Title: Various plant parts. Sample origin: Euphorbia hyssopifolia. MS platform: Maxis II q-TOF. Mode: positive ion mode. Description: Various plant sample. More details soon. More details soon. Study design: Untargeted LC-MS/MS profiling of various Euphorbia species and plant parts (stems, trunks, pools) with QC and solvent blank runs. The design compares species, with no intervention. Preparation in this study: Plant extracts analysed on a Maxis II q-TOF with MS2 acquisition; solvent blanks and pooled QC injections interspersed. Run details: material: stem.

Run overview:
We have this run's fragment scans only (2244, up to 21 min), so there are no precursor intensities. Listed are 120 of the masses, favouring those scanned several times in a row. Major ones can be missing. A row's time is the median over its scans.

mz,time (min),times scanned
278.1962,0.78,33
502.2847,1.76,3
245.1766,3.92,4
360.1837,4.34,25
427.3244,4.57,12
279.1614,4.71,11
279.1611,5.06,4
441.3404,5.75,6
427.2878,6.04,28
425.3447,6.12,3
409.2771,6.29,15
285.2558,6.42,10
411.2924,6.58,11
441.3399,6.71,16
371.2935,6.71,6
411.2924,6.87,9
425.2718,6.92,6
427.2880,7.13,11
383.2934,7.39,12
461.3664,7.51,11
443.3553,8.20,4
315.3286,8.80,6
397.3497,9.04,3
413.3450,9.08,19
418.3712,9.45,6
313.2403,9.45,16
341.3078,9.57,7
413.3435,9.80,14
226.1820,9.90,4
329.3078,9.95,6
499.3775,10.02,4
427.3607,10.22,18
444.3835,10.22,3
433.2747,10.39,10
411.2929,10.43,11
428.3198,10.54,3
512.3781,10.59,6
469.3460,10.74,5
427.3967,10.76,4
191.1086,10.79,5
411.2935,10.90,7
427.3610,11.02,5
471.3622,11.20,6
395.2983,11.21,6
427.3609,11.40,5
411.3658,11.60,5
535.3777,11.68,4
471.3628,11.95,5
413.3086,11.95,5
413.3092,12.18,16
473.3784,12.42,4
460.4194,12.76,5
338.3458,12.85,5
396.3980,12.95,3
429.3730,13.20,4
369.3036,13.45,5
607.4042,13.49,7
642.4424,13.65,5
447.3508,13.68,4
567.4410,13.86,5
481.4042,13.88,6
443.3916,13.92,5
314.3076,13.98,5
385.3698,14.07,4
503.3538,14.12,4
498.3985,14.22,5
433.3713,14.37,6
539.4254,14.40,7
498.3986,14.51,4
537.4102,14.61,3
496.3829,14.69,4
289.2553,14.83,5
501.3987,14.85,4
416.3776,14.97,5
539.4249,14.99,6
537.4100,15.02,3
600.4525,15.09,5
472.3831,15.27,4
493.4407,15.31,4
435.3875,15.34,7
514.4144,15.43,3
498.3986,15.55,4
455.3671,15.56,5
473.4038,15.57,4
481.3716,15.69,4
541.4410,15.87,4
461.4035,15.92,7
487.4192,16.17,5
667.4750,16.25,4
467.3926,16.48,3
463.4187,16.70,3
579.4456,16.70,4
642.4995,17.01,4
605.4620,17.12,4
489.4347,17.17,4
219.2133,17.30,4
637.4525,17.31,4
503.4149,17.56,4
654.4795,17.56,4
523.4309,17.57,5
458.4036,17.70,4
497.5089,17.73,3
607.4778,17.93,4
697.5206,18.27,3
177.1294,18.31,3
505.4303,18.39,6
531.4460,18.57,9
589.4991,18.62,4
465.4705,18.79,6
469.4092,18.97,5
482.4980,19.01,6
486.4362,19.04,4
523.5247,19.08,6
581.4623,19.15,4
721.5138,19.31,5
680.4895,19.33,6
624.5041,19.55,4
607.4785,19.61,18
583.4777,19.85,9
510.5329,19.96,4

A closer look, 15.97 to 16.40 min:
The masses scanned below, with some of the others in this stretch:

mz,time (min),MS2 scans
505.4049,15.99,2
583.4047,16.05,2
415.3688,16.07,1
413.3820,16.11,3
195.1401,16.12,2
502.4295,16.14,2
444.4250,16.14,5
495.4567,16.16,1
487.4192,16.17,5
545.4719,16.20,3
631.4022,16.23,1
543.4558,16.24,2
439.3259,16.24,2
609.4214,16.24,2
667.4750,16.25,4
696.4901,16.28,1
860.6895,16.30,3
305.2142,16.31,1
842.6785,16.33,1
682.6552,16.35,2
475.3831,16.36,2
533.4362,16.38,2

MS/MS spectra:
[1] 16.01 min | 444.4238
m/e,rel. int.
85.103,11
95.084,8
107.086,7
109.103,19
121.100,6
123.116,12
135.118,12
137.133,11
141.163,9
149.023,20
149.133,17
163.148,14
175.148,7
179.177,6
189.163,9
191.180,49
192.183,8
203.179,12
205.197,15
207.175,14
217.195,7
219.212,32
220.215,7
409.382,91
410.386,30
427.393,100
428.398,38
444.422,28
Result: Likely formula C30H50O ([M+NH4]+, ion C30H54NO+). Likely class: Prenol lipids.

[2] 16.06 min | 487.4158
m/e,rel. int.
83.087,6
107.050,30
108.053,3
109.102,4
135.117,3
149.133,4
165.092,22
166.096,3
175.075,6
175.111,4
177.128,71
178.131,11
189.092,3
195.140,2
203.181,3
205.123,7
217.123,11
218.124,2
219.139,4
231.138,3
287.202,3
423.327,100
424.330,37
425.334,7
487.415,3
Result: Small ions: 165.092 C10H13O2+, 107.050 C7H7O+.

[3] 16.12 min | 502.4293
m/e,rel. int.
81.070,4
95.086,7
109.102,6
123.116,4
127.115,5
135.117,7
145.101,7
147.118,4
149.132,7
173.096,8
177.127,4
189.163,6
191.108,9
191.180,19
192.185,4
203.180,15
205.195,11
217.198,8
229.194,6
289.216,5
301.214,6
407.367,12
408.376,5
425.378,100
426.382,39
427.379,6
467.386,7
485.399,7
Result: Likely formula C32H52O3 ([M+NH4]+, ion C32H56NO3+). Likely class: Prenol lipids.

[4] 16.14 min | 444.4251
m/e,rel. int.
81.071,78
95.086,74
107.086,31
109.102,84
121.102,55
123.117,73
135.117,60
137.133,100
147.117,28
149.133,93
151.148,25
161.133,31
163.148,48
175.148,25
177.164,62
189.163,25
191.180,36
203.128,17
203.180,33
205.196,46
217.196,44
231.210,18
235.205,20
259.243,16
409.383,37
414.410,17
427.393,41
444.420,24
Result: The ion is C30H54NO+. Likely class: Prenol lipids.
Candidates, with the chance of each:
  2,3-Oxidosqualene, CC(C)=CCCC(C)=CCCC(C)=CCCC=C(C)CCC=C(C)CCC1OC1(C)C as [M+NH4]+ (26%)
  CC(C)=CCCC(C)(O)C1CCC2(C)C1CCC1C3(C)CCC(N)C(C)(C)C3CCC12C as [M+H]+ (4%)
  something else (70%)

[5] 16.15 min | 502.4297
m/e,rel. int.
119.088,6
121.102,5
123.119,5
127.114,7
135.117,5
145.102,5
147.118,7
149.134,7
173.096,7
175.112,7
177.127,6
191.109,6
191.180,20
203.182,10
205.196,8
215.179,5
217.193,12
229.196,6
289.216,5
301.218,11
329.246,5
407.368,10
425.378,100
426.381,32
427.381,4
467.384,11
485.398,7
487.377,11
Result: Likely formula C32H52O3 ([M+NH4]+, ion C32H56NO3+). Likely class: Prenol lipids.

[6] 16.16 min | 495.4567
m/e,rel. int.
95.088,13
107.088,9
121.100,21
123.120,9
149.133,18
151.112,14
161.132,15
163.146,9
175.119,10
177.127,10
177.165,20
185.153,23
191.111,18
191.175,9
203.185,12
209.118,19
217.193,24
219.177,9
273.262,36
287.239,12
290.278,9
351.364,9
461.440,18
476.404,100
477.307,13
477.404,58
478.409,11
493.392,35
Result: Small ions: 161.132 C12H17+, 151.112 C10H15O+.

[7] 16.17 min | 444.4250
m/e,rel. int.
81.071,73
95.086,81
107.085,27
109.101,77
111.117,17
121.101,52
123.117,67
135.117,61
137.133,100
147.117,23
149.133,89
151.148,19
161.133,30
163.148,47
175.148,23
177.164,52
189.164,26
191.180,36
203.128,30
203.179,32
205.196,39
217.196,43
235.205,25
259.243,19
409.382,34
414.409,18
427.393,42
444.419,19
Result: The ion is C30H54NO+. Likely class: Prenol lipids.
Candidates, with the chance of each:
  2,3-Oxidosqualene, CC(C)=CCCC(C)=CCCC(C)=CCCC=C(C)CCC=C(C)CCC1OC1(C)C as [M+NH4]+ (26%)
  CC(C)=CCCC(C)(O)C1CCC2(C)C1CCC1C3(C)CCC(N)C(C)(C)C3CCC12C as [M+H]+ (4%)
  something else (70%)

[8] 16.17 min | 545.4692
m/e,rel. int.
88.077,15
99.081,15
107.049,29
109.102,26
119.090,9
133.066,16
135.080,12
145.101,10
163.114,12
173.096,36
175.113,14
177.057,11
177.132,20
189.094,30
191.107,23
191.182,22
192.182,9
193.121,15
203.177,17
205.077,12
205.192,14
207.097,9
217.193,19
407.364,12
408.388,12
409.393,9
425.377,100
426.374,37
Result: Small ions: 145.101 C11H13+, 109.102 C8H13+, 99.081 C6H11O+.

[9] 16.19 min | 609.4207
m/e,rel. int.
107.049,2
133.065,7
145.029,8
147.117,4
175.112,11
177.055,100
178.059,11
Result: Tentative composition C38H57O6+.

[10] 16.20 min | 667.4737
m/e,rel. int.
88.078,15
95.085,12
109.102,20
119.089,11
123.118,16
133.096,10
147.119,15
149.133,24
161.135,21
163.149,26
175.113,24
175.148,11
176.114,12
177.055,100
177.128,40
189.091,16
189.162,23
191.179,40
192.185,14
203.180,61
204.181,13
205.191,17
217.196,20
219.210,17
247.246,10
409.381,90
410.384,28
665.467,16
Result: Small ions: 123.118 C9H15+, 109.102 C8H13+, 95.085 C7H11+.

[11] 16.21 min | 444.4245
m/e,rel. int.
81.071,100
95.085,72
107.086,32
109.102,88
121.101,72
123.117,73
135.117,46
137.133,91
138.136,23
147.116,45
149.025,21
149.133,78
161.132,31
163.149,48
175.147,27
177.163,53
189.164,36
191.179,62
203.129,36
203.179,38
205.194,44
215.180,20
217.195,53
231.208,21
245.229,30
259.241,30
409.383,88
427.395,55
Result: The ion is C30H54NO+. Likely class: Prenol lipids.

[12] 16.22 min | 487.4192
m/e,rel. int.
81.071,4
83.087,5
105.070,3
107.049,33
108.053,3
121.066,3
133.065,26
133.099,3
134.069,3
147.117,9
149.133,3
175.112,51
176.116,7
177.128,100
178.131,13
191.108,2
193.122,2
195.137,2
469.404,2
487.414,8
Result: Tentative composition C32H55O3+. Another ion of the same compound would help confirm this.

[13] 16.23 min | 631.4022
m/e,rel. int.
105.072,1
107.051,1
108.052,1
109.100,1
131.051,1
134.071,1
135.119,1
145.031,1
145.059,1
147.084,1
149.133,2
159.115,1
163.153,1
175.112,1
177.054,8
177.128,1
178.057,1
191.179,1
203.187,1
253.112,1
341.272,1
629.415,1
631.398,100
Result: Tentative composition C38H56NaO6+. Another ion of the same compound would help confirm this.

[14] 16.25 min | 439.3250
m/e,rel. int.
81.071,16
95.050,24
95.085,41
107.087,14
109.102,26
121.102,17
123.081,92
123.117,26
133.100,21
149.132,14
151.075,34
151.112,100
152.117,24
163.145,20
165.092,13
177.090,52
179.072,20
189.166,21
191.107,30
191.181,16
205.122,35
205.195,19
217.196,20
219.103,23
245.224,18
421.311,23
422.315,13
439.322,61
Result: Likely formula C29H42O3 ([M+H]+, ion C29H43O3+). Likely class: Prenol lipids.

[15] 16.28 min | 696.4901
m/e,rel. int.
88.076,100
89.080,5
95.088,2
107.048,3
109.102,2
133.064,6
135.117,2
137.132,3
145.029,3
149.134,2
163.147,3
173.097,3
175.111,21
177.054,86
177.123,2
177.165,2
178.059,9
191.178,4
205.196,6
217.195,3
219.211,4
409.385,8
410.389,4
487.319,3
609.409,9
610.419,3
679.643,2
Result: Tentative composition C42H66NO7+.

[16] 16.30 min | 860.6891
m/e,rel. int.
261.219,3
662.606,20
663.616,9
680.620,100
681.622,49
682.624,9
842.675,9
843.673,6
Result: Tentatively the lipid HexCer 42:1;O5 (C48H93NO11, [M+H]+).

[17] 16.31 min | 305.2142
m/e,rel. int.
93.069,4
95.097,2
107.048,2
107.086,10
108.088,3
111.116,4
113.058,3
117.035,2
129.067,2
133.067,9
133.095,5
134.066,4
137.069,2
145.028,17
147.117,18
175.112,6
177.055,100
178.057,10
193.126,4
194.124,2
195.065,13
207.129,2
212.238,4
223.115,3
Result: Candidate ion formulas, none certain: C19H29O3+, score 0.76.

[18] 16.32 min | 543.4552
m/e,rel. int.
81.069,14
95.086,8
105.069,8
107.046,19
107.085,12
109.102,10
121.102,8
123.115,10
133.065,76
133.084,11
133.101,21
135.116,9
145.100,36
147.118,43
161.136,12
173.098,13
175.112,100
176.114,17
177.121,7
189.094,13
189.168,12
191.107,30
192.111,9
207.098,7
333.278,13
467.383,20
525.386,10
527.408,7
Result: Tentative composition C34H59N2O3+. This scan alone may not settle the call.

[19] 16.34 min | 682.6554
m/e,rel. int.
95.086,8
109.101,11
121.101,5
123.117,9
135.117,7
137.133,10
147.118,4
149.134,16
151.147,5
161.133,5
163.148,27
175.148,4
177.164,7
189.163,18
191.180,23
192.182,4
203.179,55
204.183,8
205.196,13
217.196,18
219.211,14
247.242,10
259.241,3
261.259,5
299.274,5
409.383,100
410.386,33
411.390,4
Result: Likely formula C46H80O2 ([M+NH4]+, ion C46H84NO2+).

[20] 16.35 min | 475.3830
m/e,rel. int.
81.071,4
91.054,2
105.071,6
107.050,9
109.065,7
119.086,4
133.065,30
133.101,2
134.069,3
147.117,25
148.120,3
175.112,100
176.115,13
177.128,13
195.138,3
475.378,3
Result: Candidate ion formulas, none certain: C30H51O4+, score 0.84. Small ions: 107.050 C7H7O+, 105.071 C8H9+.

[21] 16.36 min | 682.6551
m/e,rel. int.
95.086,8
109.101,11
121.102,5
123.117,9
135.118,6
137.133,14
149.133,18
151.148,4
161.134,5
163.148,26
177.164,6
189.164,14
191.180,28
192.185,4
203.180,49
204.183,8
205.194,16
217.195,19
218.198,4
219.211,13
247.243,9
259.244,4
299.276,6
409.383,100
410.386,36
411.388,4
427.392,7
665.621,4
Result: Likely formula C46H80O2 ([M+NH4]+, ion C46H84NO2+).

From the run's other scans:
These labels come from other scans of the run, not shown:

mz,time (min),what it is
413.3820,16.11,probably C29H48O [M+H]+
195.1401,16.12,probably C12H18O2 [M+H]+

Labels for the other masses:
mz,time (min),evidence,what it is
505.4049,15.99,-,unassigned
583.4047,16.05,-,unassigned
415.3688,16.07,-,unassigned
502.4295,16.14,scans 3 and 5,probably C32H52O3 [M+NH4]+
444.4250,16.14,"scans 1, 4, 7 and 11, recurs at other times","probably C30H50O [M+NH4]+ (perhaps background, or a peak's tail)"
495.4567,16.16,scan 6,unassigned
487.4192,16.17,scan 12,tentatively C32H55O3+
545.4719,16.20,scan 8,unassigned
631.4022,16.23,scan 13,tentatively C38H56NaO6+
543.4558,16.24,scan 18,tentatively C34H59N2O3+
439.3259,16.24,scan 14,probably C29H42O3 [M+H]+
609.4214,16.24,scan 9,tentatively C38H57O6+
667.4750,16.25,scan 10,unassigned
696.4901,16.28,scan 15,tentatively C42H66NO7+
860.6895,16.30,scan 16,"tentatively HexCer 42:1;O5, C48H93NO11 [M+H]+"
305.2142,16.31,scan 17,unassigned
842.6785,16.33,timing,probably [M+H-H2O]+ of the molecule that gives 860.6895 (tentatively HexCer 42:1;O5)
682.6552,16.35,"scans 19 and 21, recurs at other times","probably C46H80O2 [M+NH4]+ (perhaps background, or a peak's tail)"
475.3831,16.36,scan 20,unassigned
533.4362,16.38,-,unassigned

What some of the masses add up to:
- At 16.30 min, 2 masses probably come from one molecule, tentatively HexCer 42:1;O5 (C48H93NO11): 860.6895 [M+H]+ and 842.6785 [M+H-H2O]+.